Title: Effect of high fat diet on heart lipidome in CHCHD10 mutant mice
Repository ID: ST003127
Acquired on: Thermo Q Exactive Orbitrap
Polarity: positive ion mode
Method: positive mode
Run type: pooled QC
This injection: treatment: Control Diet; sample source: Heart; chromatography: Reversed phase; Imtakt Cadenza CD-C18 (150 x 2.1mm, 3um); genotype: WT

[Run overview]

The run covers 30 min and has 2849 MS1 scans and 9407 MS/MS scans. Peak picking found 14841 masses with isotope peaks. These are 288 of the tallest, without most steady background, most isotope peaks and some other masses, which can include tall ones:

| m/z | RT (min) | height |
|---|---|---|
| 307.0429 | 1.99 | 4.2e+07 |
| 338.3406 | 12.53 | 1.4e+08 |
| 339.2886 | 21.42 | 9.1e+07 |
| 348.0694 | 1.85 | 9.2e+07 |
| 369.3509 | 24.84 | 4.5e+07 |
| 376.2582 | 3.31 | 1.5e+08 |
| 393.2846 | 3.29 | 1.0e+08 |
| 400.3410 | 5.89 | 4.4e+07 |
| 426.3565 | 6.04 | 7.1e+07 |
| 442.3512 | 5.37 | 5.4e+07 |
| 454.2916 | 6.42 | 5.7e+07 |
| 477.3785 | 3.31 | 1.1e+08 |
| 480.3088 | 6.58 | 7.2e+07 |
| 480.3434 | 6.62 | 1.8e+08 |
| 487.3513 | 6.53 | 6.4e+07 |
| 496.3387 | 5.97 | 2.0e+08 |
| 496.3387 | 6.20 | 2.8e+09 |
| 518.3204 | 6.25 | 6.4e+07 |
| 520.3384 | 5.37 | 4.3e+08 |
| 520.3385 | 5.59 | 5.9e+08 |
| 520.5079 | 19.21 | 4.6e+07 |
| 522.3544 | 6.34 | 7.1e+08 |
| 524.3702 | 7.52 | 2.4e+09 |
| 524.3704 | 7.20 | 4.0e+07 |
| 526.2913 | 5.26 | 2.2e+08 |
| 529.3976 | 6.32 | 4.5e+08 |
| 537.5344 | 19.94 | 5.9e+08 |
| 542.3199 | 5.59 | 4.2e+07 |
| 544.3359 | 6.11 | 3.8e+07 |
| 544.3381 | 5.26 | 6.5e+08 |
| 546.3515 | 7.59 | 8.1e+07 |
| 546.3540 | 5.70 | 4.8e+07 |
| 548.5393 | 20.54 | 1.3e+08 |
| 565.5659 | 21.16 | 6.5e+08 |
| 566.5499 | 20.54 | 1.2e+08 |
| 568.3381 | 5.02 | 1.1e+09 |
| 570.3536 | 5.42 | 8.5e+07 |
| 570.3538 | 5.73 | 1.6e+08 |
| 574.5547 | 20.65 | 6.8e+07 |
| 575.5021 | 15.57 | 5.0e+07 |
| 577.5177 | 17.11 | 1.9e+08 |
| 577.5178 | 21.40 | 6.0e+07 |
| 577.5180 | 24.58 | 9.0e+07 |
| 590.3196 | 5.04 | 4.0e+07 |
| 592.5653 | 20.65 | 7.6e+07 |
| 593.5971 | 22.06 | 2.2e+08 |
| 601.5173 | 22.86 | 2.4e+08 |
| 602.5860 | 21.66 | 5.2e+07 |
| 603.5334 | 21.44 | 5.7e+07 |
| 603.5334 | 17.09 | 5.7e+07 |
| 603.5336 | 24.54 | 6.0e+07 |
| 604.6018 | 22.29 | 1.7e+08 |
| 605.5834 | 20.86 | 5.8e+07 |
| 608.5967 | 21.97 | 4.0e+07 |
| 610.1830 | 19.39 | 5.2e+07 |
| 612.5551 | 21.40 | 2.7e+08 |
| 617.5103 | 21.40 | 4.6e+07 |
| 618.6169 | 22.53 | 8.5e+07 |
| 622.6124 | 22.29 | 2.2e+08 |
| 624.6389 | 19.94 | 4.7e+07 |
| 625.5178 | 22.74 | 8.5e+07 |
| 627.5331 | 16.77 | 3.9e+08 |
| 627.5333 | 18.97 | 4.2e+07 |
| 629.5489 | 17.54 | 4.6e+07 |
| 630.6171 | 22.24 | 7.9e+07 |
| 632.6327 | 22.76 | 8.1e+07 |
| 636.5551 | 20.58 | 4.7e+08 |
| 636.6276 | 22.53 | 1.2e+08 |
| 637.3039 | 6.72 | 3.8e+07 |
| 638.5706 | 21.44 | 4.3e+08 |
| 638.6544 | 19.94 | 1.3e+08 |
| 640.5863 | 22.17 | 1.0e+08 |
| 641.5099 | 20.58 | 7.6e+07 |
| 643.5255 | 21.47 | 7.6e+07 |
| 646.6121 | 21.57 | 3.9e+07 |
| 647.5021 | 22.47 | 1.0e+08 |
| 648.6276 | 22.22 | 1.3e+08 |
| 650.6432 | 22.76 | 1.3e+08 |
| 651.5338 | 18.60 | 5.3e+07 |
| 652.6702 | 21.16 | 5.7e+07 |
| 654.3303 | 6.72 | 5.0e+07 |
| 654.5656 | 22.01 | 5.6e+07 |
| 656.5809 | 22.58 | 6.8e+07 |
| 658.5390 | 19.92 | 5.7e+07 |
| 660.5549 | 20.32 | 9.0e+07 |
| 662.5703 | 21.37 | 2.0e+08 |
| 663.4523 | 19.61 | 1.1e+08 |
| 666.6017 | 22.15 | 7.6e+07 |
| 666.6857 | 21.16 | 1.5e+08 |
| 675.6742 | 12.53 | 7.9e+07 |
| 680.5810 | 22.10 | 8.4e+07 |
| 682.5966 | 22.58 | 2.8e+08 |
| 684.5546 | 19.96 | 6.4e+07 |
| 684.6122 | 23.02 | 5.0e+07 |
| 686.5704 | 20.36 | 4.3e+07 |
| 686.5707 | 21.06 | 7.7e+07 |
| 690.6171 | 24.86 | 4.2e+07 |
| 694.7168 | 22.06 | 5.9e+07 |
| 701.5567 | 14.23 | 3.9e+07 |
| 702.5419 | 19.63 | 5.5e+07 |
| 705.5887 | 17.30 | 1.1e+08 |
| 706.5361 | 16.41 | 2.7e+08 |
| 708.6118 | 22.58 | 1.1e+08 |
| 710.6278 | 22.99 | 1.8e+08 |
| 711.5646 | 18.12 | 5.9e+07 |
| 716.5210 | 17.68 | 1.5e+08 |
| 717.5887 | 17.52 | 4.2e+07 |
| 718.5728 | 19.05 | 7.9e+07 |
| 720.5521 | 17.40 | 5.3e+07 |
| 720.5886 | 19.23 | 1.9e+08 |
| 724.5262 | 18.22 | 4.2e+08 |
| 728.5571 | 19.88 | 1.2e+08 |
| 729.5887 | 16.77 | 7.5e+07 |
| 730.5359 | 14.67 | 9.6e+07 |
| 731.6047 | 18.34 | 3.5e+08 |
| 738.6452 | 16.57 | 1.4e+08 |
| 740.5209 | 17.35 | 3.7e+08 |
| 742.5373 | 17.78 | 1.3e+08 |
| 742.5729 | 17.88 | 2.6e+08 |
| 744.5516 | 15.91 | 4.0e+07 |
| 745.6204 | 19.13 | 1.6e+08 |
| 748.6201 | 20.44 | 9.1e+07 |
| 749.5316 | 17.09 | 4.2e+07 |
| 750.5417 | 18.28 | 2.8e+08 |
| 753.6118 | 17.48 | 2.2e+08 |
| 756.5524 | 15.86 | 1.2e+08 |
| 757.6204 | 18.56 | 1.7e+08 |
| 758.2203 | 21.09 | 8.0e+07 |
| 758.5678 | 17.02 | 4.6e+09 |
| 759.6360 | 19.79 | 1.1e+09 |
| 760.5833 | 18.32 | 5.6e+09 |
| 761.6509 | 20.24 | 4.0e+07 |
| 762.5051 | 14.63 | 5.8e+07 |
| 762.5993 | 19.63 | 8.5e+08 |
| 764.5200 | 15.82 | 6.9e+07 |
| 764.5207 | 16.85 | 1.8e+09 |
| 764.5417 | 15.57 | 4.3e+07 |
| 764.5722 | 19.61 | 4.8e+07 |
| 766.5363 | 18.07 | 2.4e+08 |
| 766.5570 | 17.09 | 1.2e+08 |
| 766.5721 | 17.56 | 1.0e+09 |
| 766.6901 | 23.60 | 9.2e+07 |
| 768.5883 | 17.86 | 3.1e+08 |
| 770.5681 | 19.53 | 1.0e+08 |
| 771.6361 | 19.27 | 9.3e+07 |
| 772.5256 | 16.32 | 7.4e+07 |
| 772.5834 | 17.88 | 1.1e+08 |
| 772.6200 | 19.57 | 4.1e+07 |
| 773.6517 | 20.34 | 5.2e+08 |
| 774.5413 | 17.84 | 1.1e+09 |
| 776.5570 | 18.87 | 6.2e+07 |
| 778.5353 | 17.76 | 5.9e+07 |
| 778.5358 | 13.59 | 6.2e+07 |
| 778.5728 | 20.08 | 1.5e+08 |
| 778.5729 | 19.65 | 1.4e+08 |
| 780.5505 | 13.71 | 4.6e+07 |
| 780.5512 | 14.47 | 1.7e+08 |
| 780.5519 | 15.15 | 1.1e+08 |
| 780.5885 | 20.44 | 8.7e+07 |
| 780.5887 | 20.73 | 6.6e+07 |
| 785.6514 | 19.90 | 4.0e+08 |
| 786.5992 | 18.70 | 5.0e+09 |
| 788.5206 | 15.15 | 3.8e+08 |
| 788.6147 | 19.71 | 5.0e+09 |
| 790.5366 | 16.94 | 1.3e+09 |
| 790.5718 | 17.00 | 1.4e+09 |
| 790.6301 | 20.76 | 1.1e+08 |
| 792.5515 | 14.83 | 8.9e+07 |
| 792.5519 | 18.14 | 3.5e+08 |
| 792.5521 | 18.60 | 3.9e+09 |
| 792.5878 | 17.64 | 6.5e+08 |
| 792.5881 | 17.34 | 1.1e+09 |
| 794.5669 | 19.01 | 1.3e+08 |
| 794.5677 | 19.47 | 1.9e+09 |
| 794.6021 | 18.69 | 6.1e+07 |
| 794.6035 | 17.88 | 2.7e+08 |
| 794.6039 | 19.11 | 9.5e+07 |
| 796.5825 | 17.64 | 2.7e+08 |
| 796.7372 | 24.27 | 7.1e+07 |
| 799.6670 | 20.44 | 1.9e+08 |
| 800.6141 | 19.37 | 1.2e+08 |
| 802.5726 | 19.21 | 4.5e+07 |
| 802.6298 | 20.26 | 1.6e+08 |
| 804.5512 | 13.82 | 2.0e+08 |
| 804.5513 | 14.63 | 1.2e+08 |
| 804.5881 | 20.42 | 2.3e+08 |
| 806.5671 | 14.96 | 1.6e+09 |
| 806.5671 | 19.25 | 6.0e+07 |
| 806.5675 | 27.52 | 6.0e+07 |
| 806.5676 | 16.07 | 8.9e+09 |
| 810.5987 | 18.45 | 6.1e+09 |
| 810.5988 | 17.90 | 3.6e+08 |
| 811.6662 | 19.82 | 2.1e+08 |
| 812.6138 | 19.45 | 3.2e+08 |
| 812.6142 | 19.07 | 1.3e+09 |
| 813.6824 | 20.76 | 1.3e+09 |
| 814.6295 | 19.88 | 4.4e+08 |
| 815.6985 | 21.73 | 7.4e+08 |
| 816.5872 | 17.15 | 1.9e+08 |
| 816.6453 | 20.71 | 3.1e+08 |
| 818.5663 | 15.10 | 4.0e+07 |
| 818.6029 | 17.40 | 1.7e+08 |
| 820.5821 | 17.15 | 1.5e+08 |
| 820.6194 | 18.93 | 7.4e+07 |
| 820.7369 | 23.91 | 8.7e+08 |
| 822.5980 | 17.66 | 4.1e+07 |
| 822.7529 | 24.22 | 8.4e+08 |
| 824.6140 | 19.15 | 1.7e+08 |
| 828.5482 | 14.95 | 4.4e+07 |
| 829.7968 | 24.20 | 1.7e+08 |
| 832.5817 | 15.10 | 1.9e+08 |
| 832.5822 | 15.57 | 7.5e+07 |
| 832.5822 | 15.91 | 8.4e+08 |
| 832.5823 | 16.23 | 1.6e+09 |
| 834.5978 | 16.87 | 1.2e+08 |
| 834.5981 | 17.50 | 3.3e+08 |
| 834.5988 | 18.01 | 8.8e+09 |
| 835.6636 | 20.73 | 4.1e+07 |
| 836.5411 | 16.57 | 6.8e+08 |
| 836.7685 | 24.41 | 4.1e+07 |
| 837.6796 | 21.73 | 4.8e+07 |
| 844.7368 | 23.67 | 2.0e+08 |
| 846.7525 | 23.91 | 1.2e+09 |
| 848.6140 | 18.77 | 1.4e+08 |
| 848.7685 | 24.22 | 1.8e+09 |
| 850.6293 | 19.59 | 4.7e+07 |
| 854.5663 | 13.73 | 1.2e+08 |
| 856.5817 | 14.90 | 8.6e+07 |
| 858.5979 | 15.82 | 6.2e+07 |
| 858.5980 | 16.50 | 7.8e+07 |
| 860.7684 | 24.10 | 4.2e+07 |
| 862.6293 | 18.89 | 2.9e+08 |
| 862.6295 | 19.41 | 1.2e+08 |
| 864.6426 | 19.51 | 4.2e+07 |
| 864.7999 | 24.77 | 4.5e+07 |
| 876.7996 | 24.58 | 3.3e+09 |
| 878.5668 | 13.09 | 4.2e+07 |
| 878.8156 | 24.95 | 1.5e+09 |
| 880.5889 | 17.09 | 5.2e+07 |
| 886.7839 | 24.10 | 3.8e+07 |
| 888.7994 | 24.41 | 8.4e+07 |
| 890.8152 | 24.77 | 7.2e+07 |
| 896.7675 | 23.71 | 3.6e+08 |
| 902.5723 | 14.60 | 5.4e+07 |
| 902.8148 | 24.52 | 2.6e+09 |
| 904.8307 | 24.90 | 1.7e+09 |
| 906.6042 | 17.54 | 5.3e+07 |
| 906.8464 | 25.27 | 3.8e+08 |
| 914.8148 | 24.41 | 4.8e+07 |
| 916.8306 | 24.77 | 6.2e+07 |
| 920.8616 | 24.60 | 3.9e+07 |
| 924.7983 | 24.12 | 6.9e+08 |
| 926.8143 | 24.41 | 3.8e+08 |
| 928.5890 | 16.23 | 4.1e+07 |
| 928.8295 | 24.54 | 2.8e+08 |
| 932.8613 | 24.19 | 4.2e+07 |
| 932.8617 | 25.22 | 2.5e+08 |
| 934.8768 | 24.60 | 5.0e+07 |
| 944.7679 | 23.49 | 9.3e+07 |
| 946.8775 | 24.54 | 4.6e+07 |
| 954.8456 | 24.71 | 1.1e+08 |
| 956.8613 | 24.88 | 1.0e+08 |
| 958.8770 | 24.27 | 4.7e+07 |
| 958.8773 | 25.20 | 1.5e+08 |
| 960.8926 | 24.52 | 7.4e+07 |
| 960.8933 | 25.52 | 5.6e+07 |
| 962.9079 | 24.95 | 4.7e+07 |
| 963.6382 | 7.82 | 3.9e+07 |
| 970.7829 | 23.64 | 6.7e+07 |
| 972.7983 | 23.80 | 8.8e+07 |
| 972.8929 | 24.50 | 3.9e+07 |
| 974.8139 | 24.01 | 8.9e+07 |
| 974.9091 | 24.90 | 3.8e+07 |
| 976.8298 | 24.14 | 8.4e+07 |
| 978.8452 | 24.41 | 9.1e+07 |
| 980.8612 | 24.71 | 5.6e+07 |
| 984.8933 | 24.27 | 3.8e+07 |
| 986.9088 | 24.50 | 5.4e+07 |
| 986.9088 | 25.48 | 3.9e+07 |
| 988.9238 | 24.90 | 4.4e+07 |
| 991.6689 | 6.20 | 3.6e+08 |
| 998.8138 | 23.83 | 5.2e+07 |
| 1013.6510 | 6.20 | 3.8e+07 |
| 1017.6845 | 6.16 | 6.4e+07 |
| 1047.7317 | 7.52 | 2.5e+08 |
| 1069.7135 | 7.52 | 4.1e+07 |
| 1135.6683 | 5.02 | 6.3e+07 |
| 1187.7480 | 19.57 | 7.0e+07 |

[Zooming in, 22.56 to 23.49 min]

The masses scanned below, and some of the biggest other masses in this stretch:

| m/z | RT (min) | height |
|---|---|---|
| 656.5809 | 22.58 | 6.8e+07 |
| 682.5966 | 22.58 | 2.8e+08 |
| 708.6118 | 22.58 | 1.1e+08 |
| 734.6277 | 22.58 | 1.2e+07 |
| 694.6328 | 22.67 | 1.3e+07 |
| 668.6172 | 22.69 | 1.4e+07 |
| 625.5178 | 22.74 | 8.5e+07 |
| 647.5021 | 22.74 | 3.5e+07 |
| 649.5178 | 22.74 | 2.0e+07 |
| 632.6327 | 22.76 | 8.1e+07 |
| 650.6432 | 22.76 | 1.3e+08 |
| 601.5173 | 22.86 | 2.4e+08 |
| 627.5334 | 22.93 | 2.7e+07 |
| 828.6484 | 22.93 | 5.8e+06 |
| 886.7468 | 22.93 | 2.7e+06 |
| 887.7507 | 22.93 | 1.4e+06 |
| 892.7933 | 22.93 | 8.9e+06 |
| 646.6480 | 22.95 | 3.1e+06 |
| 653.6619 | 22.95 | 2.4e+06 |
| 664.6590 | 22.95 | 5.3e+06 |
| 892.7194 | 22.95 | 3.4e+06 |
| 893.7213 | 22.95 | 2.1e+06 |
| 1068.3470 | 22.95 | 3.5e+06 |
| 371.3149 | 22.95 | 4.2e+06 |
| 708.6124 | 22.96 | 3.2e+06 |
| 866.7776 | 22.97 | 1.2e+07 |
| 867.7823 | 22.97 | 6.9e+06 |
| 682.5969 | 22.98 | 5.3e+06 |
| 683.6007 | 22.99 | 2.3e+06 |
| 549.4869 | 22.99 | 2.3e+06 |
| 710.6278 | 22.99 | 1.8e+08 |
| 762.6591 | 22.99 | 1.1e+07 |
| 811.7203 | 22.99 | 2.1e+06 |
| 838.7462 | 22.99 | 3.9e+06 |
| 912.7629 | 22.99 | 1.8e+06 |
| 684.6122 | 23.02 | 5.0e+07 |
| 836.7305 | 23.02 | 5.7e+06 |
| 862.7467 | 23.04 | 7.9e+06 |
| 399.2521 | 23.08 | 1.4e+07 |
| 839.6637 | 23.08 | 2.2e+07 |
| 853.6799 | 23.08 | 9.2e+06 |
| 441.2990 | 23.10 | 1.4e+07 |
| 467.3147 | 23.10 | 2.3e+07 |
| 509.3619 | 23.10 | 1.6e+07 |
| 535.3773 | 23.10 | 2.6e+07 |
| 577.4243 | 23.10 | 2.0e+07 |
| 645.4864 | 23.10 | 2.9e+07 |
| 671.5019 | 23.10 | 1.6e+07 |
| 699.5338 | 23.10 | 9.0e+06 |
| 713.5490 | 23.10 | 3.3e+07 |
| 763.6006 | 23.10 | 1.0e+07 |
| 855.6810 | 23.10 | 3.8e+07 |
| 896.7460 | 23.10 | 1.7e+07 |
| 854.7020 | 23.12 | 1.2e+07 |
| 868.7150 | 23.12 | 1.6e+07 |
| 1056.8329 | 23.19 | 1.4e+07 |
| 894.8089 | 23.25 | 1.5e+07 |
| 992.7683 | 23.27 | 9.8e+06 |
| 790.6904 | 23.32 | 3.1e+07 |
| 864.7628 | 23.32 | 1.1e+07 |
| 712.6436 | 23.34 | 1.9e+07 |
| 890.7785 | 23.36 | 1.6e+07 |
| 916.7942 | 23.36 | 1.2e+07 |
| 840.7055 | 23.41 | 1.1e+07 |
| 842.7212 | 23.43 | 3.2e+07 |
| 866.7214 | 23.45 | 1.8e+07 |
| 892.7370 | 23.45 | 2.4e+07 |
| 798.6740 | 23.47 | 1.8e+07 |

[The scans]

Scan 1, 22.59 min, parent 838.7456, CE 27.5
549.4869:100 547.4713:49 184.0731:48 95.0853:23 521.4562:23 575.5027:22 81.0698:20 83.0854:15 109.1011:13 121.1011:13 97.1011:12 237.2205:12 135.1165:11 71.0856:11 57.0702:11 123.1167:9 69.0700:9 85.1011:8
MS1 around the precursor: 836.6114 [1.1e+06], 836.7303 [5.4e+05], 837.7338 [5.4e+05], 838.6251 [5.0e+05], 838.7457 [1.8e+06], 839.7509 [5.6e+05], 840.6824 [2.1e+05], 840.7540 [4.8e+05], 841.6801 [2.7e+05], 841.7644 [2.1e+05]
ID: Small ions: 121.1011 C9H13+, 109.1011 C8H13+, 95.0853 C7H11+, 83.0854 C6H11+, 81.0698 C6H9+. No formula scored well. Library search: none.

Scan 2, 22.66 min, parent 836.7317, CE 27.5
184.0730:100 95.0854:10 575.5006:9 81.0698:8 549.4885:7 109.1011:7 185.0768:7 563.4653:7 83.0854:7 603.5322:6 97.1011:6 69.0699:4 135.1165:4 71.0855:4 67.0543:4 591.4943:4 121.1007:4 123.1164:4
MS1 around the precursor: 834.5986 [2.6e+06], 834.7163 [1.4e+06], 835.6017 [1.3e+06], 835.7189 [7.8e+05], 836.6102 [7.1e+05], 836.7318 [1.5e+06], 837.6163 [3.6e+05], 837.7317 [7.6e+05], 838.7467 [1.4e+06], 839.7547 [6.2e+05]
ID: Small ions: 109.1011 C8H13+, 97.1011 C7H13+, 95.0854 C7H11+, 83.0854 C6H11+, 81.0698 C6H9+. No formula scored well. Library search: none.

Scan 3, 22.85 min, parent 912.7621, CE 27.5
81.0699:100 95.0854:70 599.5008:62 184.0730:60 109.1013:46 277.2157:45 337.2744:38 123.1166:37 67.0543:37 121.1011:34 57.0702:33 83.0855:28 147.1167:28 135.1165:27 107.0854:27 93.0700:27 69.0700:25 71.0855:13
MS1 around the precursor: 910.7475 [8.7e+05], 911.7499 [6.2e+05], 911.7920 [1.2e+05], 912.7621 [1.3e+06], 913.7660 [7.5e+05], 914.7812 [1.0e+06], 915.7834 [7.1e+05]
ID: Small ions: 123.1166 C9H15+, 109.1013 C8H13+, 95.0854 C7H11+, 81.0699 C6H9+, 67.0543 C5H7+. No formula scored well. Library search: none.

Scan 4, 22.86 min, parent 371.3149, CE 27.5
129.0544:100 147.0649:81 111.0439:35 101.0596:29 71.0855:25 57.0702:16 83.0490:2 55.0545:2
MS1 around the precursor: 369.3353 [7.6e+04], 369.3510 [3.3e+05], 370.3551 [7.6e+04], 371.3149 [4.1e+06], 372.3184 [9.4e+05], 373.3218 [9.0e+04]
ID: Level 2: Di(2-ethylhexyl) adipate | C22H42O4 | [M+H]+ | C(OC(=O)CCCCC(=O)OCC(CC)CCCC)C(CC)CCCC Isomers are not excluded.

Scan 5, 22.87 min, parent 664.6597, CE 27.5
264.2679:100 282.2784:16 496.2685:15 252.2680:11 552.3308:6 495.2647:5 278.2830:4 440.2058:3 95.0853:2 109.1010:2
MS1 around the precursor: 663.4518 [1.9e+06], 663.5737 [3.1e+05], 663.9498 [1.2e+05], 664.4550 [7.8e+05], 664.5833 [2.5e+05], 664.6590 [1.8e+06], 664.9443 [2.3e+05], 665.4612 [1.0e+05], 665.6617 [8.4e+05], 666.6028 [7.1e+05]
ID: Cer 18:1;O2/25:0, C43H85NO3, [M+H]+; ceramide by its class-specific fragments. Double-bond positions are not determined.

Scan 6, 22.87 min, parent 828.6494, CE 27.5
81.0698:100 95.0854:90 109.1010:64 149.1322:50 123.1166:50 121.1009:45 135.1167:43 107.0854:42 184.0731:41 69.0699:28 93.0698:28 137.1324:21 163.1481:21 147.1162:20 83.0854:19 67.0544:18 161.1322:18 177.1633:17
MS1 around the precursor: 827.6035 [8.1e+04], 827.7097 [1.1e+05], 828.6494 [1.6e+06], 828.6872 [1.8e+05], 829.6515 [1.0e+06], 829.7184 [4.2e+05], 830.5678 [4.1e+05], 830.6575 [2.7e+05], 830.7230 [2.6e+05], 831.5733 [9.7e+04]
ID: Small ions: 149.1322 C11H17+, 123.1166 C9H15+, 109.1010 C8H13+, 95.0854 C7H11+, 81.0698 C6H9+. No formula scored well. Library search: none.

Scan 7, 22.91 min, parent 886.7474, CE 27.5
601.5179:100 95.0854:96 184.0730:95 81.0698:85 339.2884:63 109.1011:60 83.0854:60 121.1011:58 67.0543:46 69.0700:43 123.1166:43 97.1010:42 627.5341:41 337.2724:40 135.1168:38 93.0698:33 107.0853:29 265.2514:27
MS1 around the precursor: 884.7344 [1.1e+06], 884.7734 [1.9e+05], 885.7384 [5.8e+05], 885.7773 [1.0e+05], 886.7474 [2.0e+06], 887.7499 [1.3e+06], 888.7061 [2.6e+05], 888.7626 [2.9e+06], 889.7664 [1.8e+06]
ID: Small ions: 121.1011 C9H13+, 109.1011 C8H13+, 95.0854 C7H11+, 83.0854 C6H11+, 81.0698 C6H9+. No formula scored well. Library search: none.

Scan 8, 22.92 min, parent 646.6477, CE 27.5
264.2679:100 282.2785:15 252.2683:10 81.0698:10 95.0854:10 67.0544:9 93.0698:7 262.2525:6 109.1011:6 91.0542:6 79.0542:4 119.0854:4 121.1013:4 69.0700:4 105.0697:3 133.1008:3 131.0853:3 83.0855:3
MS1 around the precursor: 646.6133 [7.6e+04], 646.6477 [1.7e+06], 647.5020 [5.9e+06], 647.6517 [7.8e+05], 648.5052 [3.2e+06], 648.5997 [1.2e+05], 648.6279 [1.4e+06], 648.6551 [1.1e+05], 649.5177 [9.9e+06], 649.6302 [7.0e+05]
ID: The fragments point to ceramide: Cer 18:1;O2/25:0, C43H85NO3, [M+H-H2O]+. Double-bond positions are not determined.

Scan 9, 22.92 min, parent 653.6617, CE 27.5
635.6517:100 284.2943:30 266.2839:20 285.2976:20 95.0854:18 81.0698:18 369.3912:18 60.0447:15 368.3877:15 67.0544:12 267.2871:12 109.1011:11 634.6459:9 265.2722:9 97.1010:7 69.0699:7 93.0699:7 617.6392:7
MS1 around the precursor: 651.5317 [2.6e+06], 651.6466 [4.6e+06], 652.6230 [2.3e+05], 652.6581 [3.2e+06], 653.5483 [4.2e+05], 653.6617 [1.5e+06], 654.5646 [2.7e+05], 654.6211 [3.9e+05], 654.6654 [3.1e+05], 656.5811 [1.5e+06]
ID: Precursor loses H2O to 635.6517. Small ions: 109.1011 C8H13+, 95.0854 C7H11+, 81.0698 C6H9+, 67.0544 C5H7+, 60.0447 C2H6NO+. No formula scored well. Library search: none.

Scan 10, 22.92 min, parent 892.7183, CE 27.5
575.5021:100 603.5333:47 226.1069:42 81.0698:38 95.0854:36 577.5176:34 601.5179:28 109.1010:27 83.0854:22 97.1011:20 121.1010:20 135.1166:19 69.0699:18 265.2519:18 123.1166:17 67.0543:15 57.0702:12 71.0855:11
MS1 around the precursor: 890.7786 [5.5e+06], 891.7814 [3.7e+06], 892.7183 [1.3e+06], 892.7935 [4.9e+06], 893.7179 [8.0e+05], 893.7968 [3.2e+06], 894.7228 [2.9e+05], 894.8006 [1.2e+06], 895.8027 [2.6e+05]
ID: Small ions: 109.1010 C8H13+, 97.1011 C7H13+, 95.0854 C7H11+, 83.0854 C6H11+, 81.0698 C6H9+. No formula scored well. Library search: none. The spectrum may be mixed.

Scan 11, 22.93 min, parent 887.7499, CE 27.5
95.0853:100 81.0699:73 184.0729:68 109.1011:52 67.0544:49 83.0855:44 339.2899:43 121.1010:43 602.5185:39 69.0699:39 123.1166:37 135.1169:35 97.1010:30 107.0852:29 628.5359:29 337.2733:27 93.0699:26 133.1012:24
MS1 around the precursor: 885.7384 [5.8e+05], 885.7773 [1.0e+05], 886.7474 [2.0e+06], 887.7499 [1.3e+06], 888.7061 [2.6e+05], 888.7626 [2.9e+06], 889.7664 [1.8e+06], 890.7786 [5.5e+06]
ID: Small ions: 109.1011 C8H13+, 95.0853 C7H11+, 83.0855 C6H11+, 81.0699 C6H9+, 67.0544 C5H7+. No formula scored well. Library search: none.

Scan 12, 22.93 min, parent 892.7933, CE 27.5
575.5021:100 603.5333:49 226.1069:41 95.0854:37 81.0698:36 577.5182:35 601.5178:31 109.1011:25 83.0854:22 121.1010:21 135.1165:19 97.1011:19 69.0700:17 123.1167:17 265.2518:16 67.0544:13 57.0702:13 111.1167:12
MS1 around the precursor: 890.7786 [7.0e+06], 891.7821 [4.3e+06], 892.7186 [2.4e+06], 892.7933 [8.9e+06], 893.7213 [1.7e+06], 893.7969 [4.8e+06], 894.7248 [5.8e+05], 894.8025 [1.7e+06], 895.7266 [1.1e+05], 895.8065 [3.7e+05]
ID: Ion formula probably C55H106NO7+. Estimated probability 0.81. Class: Glycerolipids.

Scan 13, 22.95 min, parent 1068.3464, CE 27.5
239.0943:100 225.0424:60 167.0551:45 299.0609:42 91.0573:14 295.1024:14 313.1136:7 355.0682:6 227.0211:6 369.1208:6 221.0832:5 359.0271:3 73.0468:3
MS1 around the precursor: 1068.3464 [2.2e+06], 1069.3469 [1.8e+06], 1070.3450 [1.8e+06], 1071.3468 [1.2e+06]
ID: Likely siloxane background ion. Estimated probability 0.95.

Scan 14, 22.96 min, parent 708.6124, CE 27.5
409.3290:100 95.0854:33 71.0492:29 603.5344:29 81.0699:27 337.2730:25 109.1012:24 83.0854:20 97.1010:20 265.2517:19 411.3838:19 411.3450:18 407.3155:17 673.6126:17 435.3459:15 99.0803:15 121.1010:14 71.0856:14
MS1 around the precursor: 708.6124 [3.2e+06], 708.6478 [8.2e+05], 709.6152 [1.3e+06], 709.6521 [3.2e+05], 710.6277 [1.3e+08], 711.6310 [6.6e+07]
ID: Composition C43H82NO6+; not identified further. Estimated probability 0.99. Class: Glycerolipids.

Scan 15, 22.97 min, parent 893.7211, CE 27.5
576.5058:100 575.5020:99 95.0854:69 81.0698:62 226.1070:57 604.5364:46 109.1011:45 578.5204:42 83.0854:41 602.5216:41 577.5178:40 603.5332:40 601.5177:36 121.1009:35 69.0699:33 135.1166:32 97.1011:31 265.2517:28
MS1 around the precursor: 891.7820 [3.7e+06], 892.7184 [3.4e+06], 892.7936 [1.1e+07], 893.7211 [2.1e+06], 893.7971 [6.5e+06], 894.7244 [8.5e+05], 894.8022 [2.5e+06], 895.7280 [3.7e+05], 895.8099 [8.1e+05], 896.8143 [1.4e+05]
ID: Ion formula probably C55H98NaO7+. The spectrum may be mixed.

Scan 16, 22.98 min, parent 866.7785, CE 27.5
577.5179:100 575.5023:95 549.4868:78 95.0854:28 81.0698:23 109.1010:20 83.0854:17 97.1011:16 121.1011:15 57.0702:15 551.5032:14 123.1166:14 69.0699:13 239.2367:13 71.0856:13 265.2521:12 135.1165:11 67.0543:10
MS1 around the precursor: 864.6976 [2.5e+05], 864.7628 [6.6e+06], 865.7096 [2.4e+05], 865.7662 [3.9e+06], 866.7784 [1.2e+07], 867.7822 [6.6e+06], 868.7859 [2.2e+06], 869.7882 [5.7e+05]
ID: Ion formula probably C53H104NO7+.

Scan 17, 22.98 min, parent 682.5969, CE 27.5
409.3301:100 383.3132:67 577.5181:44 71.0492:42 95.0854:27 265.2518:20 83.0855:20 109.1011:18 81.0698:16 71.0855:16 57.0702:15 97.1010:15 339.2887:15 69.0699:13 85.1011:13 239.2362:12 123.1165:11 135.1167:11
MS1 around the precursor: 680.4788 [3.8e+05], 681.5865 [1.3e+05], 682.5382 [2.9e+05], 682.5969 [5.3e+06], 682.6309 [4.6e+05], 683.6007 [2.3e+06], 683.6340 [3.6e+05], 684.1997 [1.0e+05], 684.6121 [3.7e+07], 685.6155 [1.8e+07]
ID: Level 3: TG 38:1 | C41H76O6 | [M+NH4]+.

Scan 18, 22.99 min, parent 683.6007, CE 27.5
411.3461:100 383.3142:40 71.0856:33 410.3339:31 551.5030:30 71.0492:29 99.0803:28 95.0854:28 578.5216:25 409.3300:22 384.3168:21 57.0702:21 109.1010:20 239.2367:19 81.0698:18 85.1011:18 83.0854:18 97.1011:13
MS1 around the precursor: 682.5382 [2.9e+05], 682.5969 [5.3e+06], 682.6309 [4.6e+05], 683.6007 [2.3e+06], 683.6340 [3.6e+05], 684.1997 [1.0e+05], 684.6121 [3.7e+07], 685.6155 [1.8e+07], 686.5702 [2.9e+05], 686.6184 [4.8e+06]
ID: Ion formula probably C41H80NO6+.

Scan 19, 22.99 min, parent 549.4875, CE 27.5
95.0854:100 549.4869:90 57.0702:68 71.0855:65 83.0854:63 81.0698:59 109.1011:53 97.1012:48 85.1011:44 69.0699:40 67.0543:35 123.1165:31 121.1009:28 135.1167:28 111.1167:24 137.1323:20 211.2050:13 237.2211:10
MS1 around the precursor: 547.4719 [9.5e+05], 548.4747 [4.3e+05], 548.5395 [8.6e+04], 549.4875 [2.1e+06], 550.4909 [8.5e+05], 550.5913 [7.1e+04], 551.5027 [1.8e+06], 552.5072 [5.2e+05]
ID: Composition C35H65O4+; not identified further. Estimated probability 1.00. Class: Glycerolipids.

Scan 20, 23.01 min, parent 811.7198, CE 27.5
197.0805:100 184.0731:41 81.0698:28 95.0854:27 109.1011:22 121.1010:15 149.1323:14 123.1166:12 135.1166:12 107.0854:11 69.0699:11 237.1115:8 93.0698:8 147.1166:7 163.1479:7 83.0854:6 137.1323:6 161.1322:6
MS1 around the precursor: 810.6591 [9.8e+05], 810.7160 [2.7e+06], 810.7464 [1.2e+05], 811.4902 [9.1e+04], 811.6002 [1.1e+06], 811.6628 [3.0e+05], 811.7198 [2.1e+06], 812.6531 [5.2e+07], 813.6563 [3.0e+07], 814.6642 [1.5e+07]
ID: Small ions: 149.1323 C11H17+, 121.1010 C9H13+, 109.1011 C8H13+, 95.0854 C7H11+, 81.0698 C6H9+. No formula scored well. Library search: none.

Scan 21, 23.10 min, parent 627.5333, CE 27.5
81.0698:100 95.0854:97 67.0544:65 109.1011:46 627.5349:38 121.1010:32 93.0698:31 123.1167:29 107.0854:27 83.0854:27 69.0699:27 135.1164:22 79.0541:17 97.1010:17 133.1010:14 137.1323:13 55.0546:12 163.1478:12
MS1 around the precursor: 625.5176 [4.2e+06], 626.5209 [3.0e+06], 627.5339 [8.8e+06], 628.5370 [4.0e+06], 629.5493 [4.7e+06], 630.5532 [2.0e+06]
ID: Ion C41H71O4+, likely [M+H-H2O]+ of C41H72O5; structure open. Estimated probability 0.87.

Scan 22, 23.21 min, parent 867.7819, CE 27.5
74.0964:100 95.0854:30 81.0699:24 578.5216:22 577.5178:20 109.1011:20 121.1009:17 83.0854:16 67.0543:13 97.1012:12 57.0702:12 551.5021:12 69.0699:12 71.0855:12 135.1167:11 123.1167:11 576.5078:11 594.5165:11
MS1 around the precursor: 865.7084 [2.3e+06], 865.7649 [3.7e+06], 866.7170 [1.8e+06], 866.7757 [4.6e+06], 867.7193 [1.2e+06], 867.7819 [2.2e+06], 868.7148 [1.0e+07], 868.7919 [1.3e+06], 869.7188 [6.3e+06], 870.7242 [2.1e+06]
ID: Composition C53H104NO7+; not identified further. The selected precursor is its M+1 isotope peak. Estimated probability 0.97.

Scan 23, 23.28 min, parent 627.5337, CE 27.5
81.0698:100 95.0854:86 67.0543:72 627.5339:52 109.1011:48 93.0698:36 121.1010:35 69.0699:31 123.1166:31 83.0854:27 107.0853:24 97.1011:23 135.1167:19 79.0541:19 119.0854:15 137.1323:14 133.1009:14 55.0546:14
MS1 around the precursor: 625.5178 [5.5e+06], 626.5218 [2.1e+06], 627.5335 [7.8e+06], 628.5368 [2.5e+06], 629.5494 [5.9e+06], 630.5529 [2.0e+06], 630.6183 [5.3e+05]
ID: Ion formula probably C41H71O4+. Estimated probability 0.87.

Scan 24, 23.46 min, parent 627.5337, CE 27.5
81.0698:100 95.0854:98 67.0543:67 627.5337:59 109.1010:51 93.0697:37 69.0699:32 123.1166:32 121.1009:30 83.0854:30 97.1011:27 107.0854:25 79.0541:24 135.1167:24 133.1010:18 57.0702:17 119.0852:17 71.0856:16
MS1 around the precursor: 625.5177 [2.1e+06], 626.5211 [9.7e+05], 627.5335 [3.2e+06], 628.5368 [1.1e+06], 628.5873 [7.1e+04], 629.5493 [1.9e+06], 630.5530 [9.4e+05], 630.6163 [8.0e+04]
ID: Ion formula probably C41H71O4+. Estimated probability 0.87.

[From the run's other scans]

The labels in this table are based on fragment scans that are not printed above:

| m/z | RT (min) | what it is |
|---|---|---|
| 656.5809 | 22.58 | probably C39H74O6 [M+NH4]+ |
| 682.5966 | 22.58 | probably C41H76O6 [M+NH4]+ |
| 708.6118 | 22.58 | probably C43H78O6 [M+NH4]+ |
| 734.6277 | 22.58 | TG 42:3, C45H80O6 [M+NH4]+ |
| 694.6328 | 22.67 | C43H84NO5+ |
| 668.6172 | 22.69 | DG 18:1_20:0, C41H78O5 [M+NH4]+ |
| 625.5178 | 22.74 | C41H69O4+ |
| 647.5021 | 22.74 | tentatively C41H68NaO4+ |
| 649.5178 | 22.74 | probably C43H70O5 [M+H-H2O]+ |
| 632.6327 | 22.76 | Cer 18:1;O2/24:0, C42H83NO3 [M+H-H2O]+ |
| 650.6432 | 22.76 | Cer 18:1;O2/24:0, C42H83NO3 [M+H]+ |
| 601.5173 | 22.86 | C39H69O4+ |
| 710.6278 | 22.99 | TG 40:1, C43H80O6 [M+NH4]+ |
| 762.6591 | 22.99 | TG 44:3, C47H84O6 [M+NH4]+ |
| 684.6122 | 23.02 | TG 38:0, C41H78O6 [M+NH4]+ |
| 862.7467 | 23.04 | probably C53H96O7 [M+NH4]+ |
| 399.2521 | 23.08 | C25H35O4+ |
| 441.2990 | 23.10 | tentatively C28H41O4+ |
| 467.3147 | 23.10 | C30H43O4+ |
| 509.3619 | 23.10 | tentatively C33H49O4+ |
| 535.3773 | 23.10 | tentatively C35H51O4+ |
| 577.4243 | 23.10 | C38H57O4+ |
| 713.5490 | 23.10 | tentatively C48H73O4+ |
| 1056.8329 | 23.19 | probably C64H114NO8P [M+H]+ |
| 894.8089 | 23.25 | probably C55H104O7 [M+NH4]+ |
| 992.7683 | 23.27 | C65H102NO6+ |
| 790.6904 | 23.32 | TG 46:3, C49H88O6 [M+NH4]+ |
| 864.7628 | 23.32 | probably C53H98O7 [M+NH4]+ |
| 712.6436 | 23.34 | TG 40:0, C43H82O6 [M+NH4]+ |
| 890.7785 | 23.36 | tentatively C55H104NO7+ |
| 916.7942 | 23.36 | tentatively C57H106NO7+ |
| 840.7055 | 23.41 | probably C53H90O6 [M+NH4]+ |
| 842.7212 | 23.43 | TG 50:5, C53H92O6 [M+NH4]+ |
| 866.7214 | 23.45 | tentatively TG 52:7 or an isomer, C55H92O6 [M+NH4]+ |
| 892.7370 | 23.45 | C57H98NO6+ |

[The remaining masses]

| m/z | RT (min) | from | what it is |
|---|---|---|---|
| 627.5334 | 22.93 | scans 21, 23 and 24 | probably C41H72O5 [M+H-H2O]+ |
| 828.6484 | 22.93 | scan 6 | unknown |
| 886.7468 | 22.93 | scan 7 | unknown |
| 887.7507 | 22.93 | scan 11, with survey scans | probably an isotope peak of 886.7468 |
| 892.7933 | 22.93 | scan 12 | tentatively C55H106NO7+ |
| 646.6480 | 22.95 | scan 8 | Cer 18:1;O2/25:0, C43H85NO3 [M+H-H2O]+ |
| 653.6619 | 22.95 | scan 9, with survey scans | probably an isotope peak of 652.6588 |
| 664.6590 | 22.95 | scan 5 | Cer 18:1;O2/25:0, C43H85NO3 [M+H]+ |
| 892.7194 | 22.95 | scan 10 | unknown |
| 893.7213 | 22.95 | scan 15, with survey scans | probably an isotope peak of 892.7194, and not the ion that its scan alone suggests |
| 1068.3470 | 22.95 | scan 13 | probably a siloxane background ion |
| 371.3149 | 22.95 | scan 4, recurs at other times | putatively Di(2-ethylhexyl) adipate, C22H42O4 [M+H]+, usually a lab contaminant (perhaps background, or a peak's tail) |
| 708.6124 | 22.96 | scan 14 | C43H82NO6+ |
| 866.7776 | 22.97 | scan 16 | tentatively C53H104NO7+ |
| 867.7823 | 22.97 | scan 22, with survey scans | probably an isotope peak of 866.7776 |
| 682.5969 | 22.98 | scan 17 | TG 38:1, C41H76O6 [M+NH4]+ |
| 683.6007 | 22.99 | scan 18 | perhaps an isotope peak of C41H80NO6+ |
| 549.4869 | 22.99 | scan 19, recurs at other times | C35H65O4+ (perhaps background, or a peak's tail) |
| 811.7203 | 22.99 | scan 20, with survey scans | probably an isotope peak of 810.7166 |
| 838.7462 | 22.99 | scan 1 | unknown |
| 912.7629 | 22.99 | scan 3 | unknown |
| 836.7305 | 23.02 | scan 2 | unknown |
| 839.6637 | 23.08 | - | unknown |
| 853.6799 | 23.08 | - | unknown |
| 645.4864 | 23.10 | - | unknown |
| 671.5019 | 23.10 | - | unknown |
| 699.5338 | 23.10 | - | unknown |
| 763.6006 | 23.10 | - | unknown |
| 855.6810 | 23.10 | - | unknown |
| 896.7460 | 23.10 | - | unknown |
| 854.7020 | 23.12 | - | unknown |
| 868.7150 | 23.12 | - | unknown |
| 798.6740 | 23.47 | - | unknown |